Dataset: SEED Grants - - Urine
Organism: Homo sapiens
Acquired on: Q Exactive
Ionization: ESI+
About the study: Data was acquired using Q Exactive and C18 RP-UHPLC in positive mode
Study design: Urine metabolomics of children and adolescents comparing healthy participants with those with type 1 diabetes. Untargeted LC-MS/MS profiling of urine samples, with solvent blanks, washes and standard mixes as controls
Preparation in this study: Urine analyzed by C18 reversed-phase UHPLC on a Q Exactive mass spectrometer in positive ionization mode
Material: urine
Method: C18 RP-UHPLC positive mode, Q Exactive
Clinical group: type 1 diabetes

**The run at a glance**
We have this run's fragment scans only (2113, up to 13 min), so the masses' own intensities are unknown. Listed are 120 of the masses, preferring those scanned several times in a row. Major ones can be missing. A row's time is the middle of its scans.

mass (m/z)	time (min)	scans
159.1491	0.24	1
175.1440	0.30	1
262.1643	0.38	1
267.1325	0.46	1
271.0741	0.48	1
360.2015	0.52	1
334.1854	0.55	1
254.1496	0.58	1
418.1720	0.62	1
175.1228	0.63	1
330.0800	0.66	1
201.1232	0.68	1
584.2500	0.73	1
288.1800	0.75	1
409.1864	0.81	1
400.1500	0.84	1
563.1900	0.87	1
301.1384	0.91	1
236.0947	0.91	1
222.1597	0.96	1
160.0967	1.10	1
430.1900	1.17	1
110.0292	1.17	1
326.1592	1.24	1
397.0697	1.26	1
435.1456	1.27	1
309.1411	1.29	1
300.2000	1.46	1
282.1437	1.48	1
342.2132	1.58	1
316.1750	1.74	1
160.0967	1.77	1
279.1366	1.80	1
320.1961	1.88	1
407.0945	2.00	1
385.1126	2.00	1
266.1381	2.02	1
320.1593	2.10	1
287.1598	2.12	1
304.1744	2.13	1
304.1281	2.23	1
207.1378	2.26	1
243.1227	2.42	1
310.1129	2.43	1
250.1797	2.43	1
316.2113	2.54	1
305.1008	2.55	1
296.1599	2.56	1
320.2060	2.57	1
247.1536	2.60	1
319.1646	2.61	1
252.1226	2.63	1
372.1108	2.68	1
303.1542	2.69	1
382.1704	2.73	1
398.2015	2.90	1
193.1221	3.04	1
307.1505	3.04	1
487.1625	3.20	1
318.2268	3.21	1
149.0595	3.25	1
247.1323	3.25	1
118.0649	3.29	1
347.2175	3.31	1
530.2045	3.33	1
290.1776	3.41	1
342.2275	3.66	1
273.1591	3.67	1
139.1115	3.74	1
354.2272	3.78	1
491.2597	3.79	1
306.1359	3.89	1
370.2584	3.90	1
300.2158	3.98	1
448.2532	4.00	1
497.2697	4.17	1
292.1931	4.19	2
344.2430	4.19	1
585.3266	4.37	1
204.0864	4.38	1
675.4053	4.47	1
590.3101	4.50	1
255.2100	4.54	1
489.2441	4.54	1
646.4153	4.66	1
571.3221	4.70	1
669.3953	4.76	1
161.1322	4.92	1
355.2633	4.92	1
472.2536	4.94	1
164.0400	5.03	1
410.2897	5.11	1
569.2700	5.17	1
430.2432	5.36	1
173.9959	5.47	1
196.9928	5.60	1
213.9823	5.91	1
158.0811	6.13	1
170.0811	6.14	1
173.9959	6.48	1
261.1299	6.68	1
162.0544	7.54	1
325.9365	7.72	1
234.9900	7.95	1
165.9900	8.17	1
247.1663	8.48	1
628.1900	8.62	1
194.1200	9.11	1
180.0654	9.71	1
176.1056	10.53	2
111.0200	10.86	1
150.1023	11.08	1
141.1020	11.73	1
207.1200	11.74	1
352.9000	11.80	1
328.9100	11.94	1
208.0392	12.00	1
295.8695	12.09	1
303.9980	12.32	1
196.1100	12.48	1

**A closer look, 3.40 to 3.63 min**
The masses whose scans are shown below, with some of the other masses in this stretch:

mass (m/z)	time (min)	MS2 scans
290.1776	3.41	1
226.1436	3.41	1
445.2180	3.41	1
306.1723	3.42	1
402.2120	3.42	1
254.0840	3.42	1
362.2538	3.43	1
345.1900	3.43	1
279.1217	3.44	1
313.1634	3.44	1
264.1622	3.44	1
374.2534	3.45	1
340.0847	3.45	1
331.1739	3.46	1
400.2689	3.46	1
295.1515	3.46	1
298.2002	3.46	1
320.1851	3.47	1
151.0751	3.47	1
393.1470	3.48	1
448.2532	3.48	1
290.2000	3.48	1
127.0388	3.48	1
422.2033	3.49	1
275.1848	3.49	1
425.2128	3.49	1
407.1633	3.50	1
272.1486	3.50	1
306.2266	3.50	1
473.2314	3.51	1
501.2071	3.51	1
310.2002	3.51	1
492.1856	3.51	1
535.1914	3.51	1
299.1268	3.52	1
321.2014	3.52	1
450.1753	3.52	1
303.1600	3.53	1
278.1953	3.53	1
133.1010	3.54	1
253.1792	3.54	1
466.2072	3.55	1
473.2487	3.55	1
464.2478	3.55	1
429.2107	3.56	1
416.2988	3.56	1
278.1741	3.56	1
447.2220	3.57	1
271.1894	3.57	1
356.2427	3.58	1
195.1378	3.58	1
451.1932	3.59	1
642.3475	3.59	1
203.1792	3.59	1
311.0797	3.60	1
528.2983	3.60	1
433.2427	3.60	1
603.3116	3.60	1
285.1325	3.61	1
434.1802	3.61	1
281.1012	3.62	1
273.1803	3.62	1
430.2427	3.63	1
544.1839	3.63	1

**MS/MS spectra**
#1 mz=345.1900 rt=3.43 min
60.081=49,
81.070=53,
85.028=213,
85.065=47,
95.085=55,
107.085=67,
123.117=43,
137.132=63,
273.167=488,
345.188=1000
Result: Small ions: 137.132 C10H17+, 123.117 C9H15+, 107.085 C8H11+, 95.085 C7H11+, 85.065 C5H9O+, 85.028 C4H5O2+, 81.070 C6H9+, 60.081 C3H10N+.

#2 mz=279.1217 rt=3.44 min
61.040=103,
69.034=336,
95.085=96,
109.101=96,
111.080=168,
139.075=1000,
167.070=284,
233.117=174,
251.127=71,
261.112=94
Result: Best ion formula, uncertain: C15H19O5+. (p = 0.78).
Peak assignments:
- 261.112 = C15H17O4+ loss of H2O
- 251.127 = C14H19O4+ loss of CO
- 233.117 = C14H17O3+ loss of CH2O2
- 167.070 = C9H11O3+
- 139.075 = C8H11O2+
- 111.080 = C7H11O+
- 109.101 = C8H13+
- 95.085 = C7H11+
- 69.034 = C4H5O+

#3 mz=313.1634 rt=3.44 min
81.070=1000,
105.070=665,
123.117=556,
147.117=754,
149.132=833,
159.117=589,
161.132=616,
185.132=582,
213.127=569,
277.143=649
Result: Best ion formula, uncertain: C16H25O6+. (p = 0.79).
Peak assignments:
- 277.143 = C16H21O4+ loss of 2 H2O
- 213.127 = C15H17O+
- 185.132 = C14H17+
- 161.132 = C12H17+
- 159.117 = C12H15+
- 149.132 = C11H17+
- 147.117 = C11H15+
- 123.117 = C9H15+
- 105.070 = C8H9+
- 81.070 = C6H9+

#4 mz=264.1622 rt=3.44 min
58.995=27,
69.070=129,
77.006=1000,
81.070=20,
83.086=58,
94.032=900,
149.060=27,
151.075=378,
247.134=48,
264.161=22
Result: Formula candidates: C12H26NO3S+, score 0.85. Under C12H26NO3S+: peaks explained: 94.032 C2H8NOS+, 83.086 C6H11+, 77.006 C2H5OS+, 69.070 C5H9+. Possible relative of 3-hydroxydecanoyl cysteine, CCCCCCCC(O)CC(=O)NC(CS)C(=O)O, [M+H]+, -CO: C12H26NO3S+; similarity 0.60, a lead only.

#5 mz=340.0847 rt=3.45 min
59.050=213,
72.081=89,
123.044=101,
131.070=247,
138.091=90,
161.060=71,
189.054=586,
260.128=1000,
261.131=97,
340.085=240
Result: Likely formula C15H17NO6S ([M+H]+, ion C15H18NO6S+). (p = 0.91). Likely class: Organic sulfuric acids and derivatives.
Possible structures for C15H17NO6S [M+H]+ (probability):
- O=C(C=CC=Cc1ccc(OS(=O)(=O)O)c(O)c1)N1CCCC1 (in silico): 0.05
- O=C(C=CC=Cc1ccc(O)c(OS(=O)(=O)O)c1)N1CCCC1 (in silico): 0.05
- not listed: 0.90
Peak assignments:
- 340.085 = C15H18NO6S+ precursor
- 260.128 = C15H18NO3+ loss of SO3
- 189.054 = C11H9O3+
- 161.060 = C10H9O2+
- 138.091 = C8H12NO+
- 131.070 = C6H11O3+
- 123.044 = C7H7O2+
- 72.081 = C4H10N+
- 59.050 = C3H7O+

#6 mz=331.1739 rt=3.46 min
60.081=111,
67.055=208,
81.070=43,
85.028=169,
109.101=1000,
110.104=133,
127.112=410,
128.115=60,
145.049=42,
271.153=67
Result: Best ion formula, uncertain: C16H27O7+. Another ion of the same compound would help confirm this. (p = 0.58).
Peak assignments:
- 271.153 = C14H23O5+ loss of C2H4O2
- 145.049 = C6H9O4+
- 127.112 = C8H15O+
- 109.101 = C8H13+
- 85.028 = C4H5O2+
- 81.070 = C6H9+
- 67.055 = C5H7+

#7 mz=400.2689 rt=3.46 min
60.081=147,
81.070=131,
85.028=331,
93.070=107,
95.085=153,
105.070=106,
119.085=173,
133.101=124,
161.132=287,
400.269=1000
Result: [M+H]+ of CAR 14:2;O2, C21H37NO6 (rule-based lipid annotation).
Peak assignments:
- 400.269 = C21H38NO6+ precursor
- 161.132 = C12H17+
- 133.101 = C10H13+
- 119.085 = C9H11+
- 105.070 = C8H9+
- 95.085 = C7H11+
- 93.070 = C7H9+
- 85.028 = C4H5O2+
- 81.070 = C6H9+
- 60.081 = C3H10N+

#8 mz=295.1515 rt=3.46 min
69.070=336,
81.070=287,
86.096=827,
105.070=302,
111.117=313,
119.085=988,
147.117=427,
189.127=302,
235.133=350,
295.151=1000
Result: Small ions: 119.085 C9H11+, 111.117 C8H15+, 105.070 C8H9+, 86.096 C5H12N+, 81.070 C6H9+, 69.070 C5H9+.

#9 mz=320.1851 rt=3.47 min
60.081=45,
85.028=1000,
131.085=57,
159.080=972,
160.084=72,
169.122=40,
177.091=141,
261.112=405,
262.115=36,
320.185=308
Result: The ion is C18H26NO4+. (p = 1.00).
Peak assignments:
- 320.185 = C18H26NO4+ precursor
- 261.112 = C15H17O4+ loss of C3H9N
- 177.091 = C11H13O2+
- 159.080 = C11H11O+
- 131.085 = C10H11+
- 85.028 = C4H5O2+
- 60.081 = C3H10N+

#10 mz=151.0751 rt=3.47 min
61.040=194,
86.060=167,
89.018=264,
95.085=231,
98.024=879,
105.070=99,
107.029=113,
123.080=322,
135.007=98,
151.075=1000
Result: The ion is C9H11O2+.

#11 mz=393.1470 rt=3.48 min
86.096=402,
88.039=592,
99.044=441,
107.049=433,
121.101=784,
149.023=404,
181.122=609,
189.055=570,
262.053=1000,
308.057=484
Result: Likely formula C19H24N2O5S ([M+H]+, ion C19H25N2O5S+). This scan alone may not settle the call. (p = 0.76).
Peak assignments:
- 262.053 = C13H12NO3S+
- 189.055 = C11H9O3+
- 181.122 = C11H17O2+
- 149.023 = C8H5O3+
- 121.101 = C9H13+
- 107.049 = C7H7O+
- 99.044 = C5H7O2+
- 88.039 = C3H6NO2+
- 86.096 = C5H12N+

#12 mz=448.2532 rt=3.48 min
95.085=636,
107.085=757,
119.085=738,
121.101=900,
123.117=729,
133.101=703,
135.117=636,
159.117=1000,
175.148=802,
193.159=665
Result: Likely formula C21H34O9 ([M+NH4]+, ion C21H38NO9+). (p = 0.93).
Peak assignments:
- 193.159 = C13H21O+
- 175.148 = C13H19+
- 159.117 = C12H15+
- 135.117 = C10H15+
- 133.101 = C10H13+
- 123.117 = C9H15+
- 121.101 = C9H13+
- 119.085 = C9H11+
- 107.085 = C8H11+
- 95.085 = C7H11+

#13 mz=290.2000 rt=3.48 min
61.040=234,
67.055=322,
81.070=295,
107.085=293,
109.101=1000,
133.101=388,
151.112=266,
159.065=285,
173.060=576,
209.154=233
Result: Small ions: 109.101 C8H13+, 81.070 C6H9+, 67.055 C5H7+.

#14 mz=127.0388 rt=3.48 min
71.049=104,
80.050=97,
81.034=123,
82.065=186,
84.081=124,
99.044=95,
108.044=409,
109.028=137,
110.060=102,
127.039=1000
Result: Neutral losses: H2O to 109.028, CO to 99.044, CH2O2 to 81.034. Small ions: 109.028 C6H5O2+, 99.044 C5H7O2+, 81.034 C5H5O+, 71.049 C4H7O+.

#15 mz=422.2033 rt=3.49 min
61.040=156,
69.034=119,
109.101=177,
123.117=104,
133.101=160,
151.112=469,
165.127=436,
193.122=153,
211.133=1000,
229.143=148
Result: Best ion formula, uncertain: C18H32NO10+. This scan alone may not settle the call. (p = 0.67).
Peak assignments:
- 229.143 = C12H21O4+
- 211.133 = C12H19O3+
- 193.122 = C12H17O2+
- 165.127 = C11H17O+
- 151.112 = C10H15O+
- 133.101 = C10H13+
- 123.117 = C9H15+
- 109.101 = C8H13+
- 69.034 = C4H5O+

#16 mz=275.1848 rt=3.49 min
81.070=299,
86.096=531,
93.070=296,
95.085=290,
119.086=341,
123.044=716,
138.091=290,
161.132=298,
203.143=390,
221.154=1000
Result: Neutral losses: 3 H2O to 221.154. Small ions: 138.091 C8H12NO+, 119.086 C9H11+, 95.085 C7H11+, 86.096 C5H12N+, 81.070 C6H9+.

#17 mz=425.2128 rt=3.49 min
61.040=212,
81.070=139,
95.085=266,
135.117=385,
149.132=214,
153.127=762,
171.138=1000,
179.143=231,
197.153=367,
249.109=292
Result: Small ions: 171.138 C10H19O2+, 153.127 C10H17O+, 149.132 C11H17+, 135.117 C10H15+, 95.085 C7H11+, 81.070 C6H9+. Formula candidates: C17H33N2O10+, score 0.49.

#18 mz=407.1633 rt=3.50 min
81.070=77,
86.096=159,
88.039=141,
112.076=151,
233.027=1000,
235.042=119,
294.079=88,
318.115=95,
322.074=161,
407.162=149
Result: Likely formula C20H26N2O5S ([M+H]+, ion C20H27N2O5S+). (p = 0.89). Likely class: Carboxylic acids and derivatives. This scan alone may not settle the call.
Peak assignments:
- 407.162 = C20H27N2O5S+ precursor
- 322.074 = C15H16NO5S+ loss of C5H11N
- 318.115 = C17H20NO3S+ loss of C3H7NO2
- 294.079 = C14H16NO4S+
- 235.042 = C12H11O3S+
- 233.027 = C12H9O3S+
- 112.076 = C6H10NO+
- 88.039 = C3H6NO2+
- 86.096 = C5H12N+
- 81.070 = C6H9+

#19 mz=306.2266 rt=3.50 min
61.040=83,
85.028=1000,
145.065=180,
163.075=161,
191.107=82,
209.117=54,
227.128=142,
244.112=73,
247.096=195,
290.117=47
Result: Small ions: 85.028 C4H5O2+. Formula candidates: C15H32NO5+, score 0.20.

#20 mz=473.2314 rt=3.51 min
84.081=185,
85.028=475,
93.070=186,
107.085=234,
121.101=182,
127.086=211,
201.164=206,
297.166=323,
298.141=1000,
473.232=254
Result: Best ion formula, uncertain: C22H37N2O7S+. This scan alone may not settle the call. (p = 0.76).
Peak assignments:
- 473.232 = C22H37N2O7S+ precursor
- 298.141 = C15H22O6+•
- 201.164 = C15H21+
- 127.086 = C6H11N2O+
- 121.101 = C9H13+
- 107.085 = C8H11+
- 93.070 = C7H9+
- 85.028 = C4H5O2+
- 84.081 = C5H10N+

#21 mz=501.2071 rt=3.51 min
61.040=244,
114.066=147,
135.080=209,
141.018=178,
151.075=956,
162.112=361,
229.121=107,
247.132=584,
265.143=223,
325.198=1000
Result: Formula candidates: C22H33N2O11+, score 0.55. Under C22H33N2O11+: peaks explained: 265.143 C15H21O4+, 247.132 C15H19O3+, 229.121 C15H17O2+, 162.112 C7H16NO3+, 151.075 C9H11O2+, 141.018 C6H5O4+, 135.080 C9H11O+.

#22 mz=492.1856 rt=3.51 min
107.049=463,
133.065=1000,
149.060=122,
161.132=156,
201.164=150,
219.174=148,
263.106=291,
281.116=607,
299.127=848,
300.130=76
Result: [M+NH4]+ of C24H26O10; a weak lead is Enterolactone 3''-glucuronide, O=C1OCC(Cc2cccc(OC3OC(C(=O)O)C(O)C(O)C3O)c2)C1Cc1cccc(O)c1 or something close to it. (p = 0.51). Likely class: Lignan glycosides.
Possible structures for C24H26O10 [M+NH4]+ (probability):
- Enterolactone 3''-glucuronide, O=C1OCC(Cc2cccc(OC3OC(C(=O)O)C(O)C(O)C3O)c2)C1Cc1cccc(O)c1: 0.08
- Enterolactone 3'-glucuronide, O=C1OCC(Cc2cccc(O)c2)C1Cc1cccc(OC2OC(C(=O)O)C(O)C(O)C2O)c1: 0.07
- not listed: 0.85
Peak assignments:
- 299.127 = C18H19O4+
- 281.116 = C18H17O3+
- 263.106 = C18H15O2+
- 219.174 = C15H23O+
- 201.164 = C15H21+
- 161.132 = C12H17+
- 149.060 = C9H9O2+
- 133.065 = C9H9O+
- 107.049 = C7H7O+

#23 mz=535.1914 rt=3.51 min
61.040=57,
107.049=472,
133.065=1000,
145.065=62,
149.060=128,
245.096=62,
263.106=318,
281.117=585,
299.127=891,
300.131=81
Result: Formula candidates: C25H31N2O11+, score 0.52. Under C25H31N2O11+: fragments: 299.127 C18H19O4+, 281.117 C18H17O3+, 263.106 C18H15O2+, 245.096 C18H13O+, 149.060 C9H9O2+, 145.065 C10H9O+, 133.065 C9H9O+, 107.049 C7H7O+.

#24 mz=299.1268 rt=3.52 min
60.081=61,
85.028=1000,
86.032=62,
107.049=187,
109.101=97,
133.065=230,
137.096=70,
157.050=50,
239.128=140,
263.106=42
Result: The ion is C18H19O4+. (p = 1.00).
Peak assignments:
- 263.106 = C18H15O2+ loss of 2 H2O
- 157.050 = C7H9O4+
- 137.096 = C9H13O+
- 133.065 = C9H9O+
- 109.101 = C8H13+
- 107.049 = C7H7O+
- 85.028 = C4H5O2+

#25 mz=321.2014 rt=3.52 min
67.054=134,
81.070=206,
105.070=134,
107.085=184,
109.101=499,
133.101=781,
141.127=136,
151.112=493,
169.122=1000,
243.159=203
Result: Formula candidates: C14H29N2O6+, score 0.58. Under C14H29N2O6+: fragments: 243.159 C13H23O4+, 169.122 C10H17O2+, 151.112 C10H15O+, 141.127 C9H17O+, 133.101 C10H13+, 109.101 C8H13+, 107.085 C8H11+, 105.070 C8H9+, 81.070 C6H9+, 67.054 C5H7+.

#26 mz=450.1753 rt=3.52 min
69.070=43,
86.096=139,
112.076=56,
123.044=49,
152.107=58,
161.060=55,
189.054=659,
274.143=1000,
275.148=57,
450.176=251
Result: Likely formula C22H27NO9 ([M+H]+, ion C22H28NO9+). (p = 0.96).
Possible structures for C22H27NO9 [M+H]+ (probability):
- O=C(O)C1OC(Oc2cc(C=CC=CC(=O)N3CCCCC3)ccc2O)C(O)C(O)C1O: 0.19
- O=C(O)C1OC(Oc2ccc(C=CC=CC(=O)N3CCCCC3)cc2O)C(O)C(O)C1O (in silico): 0.07
- not listed: 0.74
Peak assignments:
- 450.176 = C22H28NO9+ precursor
- 274.143 = C16H20NO3+
- 189.054 = C11H9O3+
- 161.060 = C10H9O2+
- 152.107 = C9H14NO+
- 123.044 = C7H7O2+
- 112.076 = C6H10NO+
- 86.096 = C5H12N+
- 69.070 = C5H9+

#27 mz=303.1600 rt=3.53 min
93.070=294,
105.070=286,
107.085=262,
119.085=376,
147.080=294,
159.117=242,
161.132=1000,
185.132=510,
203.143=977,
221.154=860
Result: Formula candidates: C18H23O4+, score 0.72. Under C18H23O4+: fragments: 221.154 C14H21O2+, 203.143 C14H19O+, 185.132 C14H17+, 161.132 C12H17+, 159.117 C12H15+, 147.080 C10H11O+, 119.085 C9H11+, 107.085 C8H11+, 105.070 C8H9+, 93.070 C7H9+. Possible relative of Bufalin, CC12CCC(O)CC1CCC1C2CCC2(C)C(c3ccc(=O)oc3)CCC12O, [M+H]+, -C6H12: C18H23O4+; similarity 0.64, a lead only.

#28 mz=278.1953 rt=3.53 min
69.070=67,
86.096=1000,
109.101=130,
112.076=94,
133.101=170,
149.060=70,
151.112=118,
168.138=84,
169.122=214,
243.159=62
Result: Formula candidates: C13H28NO5+, score 0.62. Under C13H28NO5+: fragment formulas: 243.159 C13H23O4+, 169.122 C10H17O2+, 168.138 C10H18NO+, 151.112 C10H15O+, 149.060 C9H9O2+, 133.101 C10H13+, 109.101 C8H13+, 69.070 C5H9+.

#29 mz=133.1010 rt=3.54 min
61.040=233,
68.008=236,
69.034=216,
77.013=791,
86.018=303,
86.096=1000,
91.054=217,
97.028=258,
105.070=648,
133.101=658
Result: Neutral losses: C2H4 to 105.070, C3H6 to 91.054. Small ions: 105.070 C8H9+, 91.054 C7H7+.

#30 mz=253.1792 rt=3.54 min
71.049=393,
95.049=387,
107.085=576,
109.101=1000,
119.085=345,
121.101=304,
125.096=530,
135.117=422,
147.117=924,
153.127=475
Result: The ion is C15H25O3+. (p = 1.00).
Peak assignments:
- 153.127 = C10H17O+
- 147.117 = C11H15+
- 135.117 = C10H15+
- 125.096 = C8H13O+
- 121.101 = C9H13+
- 119.085 = C9H11+
- 109.101 = C8H13+
- 107.085 = C8H11+
- 95.049 = C6H7O+
- 71.049 = C4H7O+

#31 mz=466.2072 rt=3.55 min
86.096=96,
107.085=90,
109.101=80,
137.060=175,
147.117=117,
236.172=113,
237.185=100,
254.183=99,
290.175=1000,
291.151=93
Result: Likely formula C23H31NO9 ([M+H]+, ion C23H32NO9+). (p = 0.92).
Peak assignments:
- 290.175 = C17H24NO3+
- 237.185 = C15H25O2+
- 147.117 = C11H15+
- 137.060 = C8H9O2+
- 109.101 = C8H13+
- 107.085 = C8H11+
- 86.096 = C5H12N+

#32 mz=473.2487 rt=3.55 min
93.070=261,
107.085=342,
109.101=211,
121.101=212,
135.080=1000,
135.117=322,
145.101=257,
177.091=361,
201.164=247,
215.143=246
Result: Best ion formula, uncertain: C22H37N2O9+. Another ion of the same compound would help confirm this. (p = 0.53).
Peak assignments:
- 215.143 = C15H19O+
- 201.164 = C15H21+
- 177.091 = C11H13O2+
- 145.101 = C11H13+
- 135.117 = C10H15+
- 135.080 = C9H11O+
- 121.101 = C9H13+
- 109.101 = C8H13+
- 107.085 = C8H11+
- 93.070 = C7H9+

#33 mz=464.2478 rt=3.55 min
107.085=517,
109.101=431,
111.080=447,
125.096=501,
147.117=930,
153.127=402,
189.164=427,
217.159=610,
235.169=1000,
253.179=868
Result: Likely formula C21H34O10 ([M+NH4]+, ion C21H38NO10+). (p = 0.97).
Peak assignments:
- 253.179 = C15H25O3+
- 235.169 = C15H23O2+
- 217.159 = C15H21O+
- 189.164 = C14H21+
- 153.127 = C10H17O+
- 147.117 = C11H15+
- 125.096 = C8H13O+
- 111.080 = C7H11O+
- 109.101 = C8H13+
- 107.085 = C8H11+

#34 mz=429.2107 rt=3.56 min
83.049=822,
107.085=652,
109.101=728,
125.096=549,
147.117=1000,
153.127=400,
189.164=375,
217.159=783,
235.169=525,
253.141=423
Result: Comes out with scan 33, and the two masses fit one molecule, C21H34O10, as [M+NH4]+ there and [M+H-H2O]+ here. So this ion is probably C21H33O9+.
Peak assignments:
- 235.169 = C15H23O2+
- 217.159 = C15H21O+
- 189.164 = C14H21+
- 153.127 = C10H17O+
- 147.117 = C11H15+
- 125.096 = C8H13O+
- 109.101 = C8H13+
- 107.085 = C8H11+
- 83.049 = C5H7O+

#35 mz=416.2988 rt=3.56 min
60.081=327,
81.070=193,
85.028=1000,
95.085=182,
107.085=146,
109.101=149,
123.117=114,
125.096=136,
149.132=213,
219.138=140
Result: acylcarnitine; CAR 15:1;O2; C22H41NO6; [M+H]+.
Peak assignments:
- 219.138 = C14H19O2+
- 149.132 = C11H17+
- 125.096 = C8H13O+
- 123.117 = C9H15+
- 109.101 = C8H13+
- 107.085 = C8H11+
- 95.085 = C7H11+
- 85.028 = C4H5O2+
- 81.070 = C6H9+
- 60.081 = C3H10N+

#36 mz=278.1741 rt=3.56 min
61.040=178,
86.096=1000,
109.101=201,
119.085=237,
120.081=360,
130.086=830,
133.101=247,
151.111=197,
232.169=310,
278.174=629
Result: Likely formula C16H23NO3 ([M+H]+, ion C16H24NO3+). (p = 0.89).
Possible structures for C16H23NO3 [M+H]+ (probability):
- O=C(CCCCc1ccc(O)c(O)c1)N1CCCCC1: 0.40
- not listed: 0.60
Peak assignments:
- 278.174 = C16H24NO3+ precursor
- 232.169 = C15H22NO+ loss of CH2O2
- 151.111 = C10H15O+
- 133.101 = C10H13+
- 130.086 = C6H12NO2+
- 120.081 = C8H10N+
- 119.085 = C9H11+
- 109.101 = C8H13+
- 86.096 = C5H12N+

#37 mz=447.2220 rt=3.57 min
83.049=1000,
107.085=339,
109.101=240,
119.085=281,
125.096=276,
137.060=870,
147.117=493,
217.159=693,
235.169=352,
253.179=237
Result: Comes out with scan 33, and together they fit one molecule, C21H34O10, as [M+NH4]+ there and [M+H]+ here. The ion is then C21H35O10+.
Peak assignments:
- 253.179 = C15H25O3+
- 235.169 = C15H23O2+
- 217.159 = C15H21O+
- 147.117 = C11H15+
- 137.060 = C8H9O2+
- 125.096 = C8H13O+
- 119.085 = C9H11+
- 109.101 = C8H13+
- 107.085 = C8H11+
- 83.049 = C5H7O+

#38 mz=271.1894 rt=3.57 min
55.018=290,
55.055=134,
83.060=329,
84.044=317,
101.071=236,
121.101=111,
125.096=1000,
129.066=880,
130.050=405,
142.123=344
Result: Best ion formula, uncertain: C15H27O4+. Another ion of the same compound would help confirm this. Much of the strong signal is not assigned to this ion.

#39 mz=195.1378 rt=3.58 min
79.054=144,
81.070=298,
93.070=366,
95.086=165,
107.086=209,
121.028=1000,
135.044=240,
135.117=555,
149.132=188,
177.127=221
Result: The ion is C12H19O2+. (p = 1.00).
Peak assignments:
- 177.127 = C12H17O+ loss of H2O
- 149.132 = C11H17+ loss of CH2O2
- 135.117 = C10H15+ loss of C2H4O2
- 107.086 = C8H11+ loss of C4H8O2
- 95.086 = C7H11+
- 93.070 = C7H9+
- 81.070 = C6H9+
- 79.054 = C6H7+

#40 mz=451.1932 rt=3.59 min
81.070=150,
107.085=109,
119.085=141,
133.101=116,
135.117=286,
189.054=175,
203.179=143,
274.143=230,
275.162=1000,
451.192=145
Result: Likely formula C21H32O9 ([M+Na]+, ion C21H32NaO9+). (p = 0.96).
Peak assignments:
- 451.192 = C21H32NaO9+ precursor
- 275.162 = C15H24NaO3+
- 203.179 = C15H23+
- 189.054 = C11H9O3+
- 135.117 = C10H15+
- 133.101 = C10H13+
- 119.085 = C9H11+
- 107.085 = C8H11+
- 81.070 = C6H9+

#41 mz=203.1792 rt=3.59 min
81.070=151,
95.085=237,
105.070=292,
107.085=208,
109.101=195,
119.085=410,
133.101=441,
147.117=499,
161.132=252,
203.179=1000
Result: The ion is C15H23+. (p = 1.00).
Peak assignments:
- 203.179 = C15H23+ precursor
- 161.132 = C12H17+ loss of C3H6
- 147.117 = C11H15+ loss of C4H8
- 133.101 = C10H13+ loss of C5H10
- 119.085 = C9H11+ loss of C6H12
- 109.101 = C8H13+ loss of C7H10
- 107.085 = C8H11+ loss of C7H12
- 105.070 = C8H9+ loss of C7H14
- 95.085 = C7H11+
- 81.070 = C6H9+

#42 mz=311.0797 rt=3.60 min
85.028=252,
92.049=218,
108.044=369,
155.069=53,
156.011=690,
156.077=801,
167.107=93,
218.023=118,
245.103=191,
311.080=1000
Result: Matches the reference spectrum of Sulfadimethoxine. Formula C12H14N4O4S, ion [M+H]+, structure COc1cc(NS(=O)(=O)c2ccc(N)cc2)nc(OC)n1. Ambiguous: Sulfadoxine (COc1ncnc(NS(=O)(=O)c2ccc(N)cc2)c1OC) fits too. Compound class: Benzenoids > Benzene and substituted derivatives.
Peak assignments:
- 311.080 = C12H15N4O4S+ precursor
- 245.103 = C12H13N4O2+ loss of H2O2S
- 218.023 = C6H8N3O4S+ loss of C6H7N
- 156.077 = C6H10N3O2+
- 156.011 = C6H6NO2S+
- 108.044 = C6H6NO+
- 92.049 = C6H6N+

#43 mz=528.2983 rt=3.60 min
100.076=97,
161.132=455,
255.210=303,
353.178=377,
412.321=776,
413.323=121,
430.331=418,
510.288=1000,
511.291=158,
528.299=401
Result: Likely formula C27H45NO7S ([M+H]+, ion C27H46NO7S+). (p = 0.95). Likely class: Steroids and steroid derivatives.
Peak assignments:
- 528.299 = C27H46NO7S+ precursor
- 510.288 = C27H44NO6S+ loss of H2O
- 430.331 = C27H44NO3+ loss of H2O4S
- 353.178 = C19H29O4S+
- 255.210 = C19H27+
- 161.132 = C12H17+
- 100.076 = C5H10NO+

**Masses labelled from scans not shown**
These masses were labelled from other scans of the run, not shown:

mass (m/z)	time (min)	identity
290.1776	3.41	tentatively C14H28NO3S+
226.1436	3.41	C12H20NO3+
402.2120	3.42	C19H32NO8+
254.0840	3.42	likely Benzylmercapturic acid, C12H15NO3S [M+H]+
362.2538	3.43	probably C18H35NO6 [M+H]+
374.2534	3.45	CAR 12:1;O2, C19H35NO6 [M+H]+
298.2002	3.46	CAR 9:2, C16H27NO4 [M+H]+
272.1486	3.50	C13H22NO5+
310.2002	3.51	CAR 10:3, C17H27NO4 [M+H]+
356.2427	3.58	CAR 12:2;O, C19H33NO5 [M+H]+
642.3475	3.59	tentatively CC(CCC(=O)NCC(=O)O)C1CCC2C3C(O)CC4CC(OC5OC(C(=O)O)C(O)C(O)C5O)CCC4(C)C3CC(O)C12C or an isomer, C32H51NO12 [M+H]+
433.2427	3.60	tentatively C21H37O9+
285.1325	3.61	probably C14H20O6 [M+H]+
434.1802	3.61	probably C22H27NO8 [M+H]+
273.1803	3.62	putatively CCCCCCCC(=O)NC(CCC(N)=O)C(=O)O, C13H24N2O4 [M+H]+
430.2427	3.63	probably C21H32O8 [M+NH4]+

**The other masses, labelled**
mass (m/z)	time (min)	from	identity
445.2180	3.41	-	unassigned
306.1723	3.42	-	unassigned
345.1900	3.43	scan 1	unassigned
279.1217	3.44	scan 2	tentatively C15H19O5+
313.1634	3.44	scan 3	tentatively C16H25O6+
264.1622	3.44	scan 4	unassigned
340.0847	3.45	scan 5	probably C15H17NO6S [M+H]+
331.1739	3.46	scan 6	tentatively C16H27O7+
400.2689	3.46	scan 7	CAR 14:2;O2, C21H37NO6 [M+H]+
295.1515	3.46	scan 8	unassigned
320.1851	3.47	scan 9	C18H26NO4+
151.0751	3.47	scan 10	probably C9H11O2+
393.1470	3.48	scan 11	probably C19H24N2O5S [M+H]+
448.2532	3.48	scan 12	probably C21H34O9 [M+NH4]+
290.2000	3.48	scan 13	unassigned
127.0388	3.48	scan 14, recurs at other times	unassigned (perhaps background, or a peak's tail)
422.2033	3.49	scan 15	tentatively C18H32NO10+
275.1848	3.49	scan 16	unassigned
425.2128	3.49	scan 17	unassigned
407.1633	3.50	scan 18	probably C20H26N2O5S [M+H]+
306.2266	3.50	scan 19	unassigned
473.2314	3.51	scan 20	tentatively C22H37N2O7S+
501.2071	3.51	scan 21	unassigned
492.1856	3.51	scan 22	tentatively Enterolactone 3''-glucuronide or an isomer, C24H26O10 [M+NH4]+
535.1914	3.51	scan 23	unassigned
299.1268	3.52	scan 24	C18H19O4+
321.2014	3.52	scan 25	unassigned
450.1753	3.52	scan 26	probably C22H27NO9 [M+H]+
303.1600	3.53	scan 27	unassigned
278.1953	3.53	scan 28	unassigned
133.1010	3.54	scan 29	unassigned
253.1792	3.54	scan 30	C15H25O3+
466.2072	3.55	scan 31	probably C23H31NO9 [M+H]+
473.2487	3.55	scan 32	tentatively C22H37N2O9+
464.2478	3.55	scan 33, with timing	probably [M+NH4]+ of the molecule that gives 447.2220 (C21H34O10)
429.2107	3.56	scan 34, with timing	probably [M+H-H2O]+ of the molecule that gives 447.2220 (C21H34O10)
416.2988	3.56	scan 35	CAR 15:1;O2, C22H41NO6 [M+H]+
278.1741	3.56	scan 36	probably C16H23NO3 [M+H]+
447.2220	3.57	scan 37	probably C21H34O10 [M+H]+
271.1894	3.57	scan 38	tentatively C15H27O4+ (the spectrum may be mixed)
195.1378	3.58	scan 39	C12H19O2+
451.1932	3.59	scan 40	probably C21H32O9 [M+Na]+
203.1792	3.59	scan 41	C15H23+
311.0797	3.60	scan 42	putatively Sulfadimethoxine or an isomer, C12H14N4O4S [M+H]+, often an added standard
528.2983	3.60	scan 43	probably C27H45NO7S [M+H]+
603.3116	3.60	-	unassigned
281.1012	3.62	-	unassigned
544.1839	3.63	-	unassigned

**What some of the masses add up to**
- At 3.57 min, 3 masses probably come from one molecule, C21H34O10: 447.2220 [M+H]+, 464.2478 [M+NH4]+ and 429.2107 [M+H-H2O]+.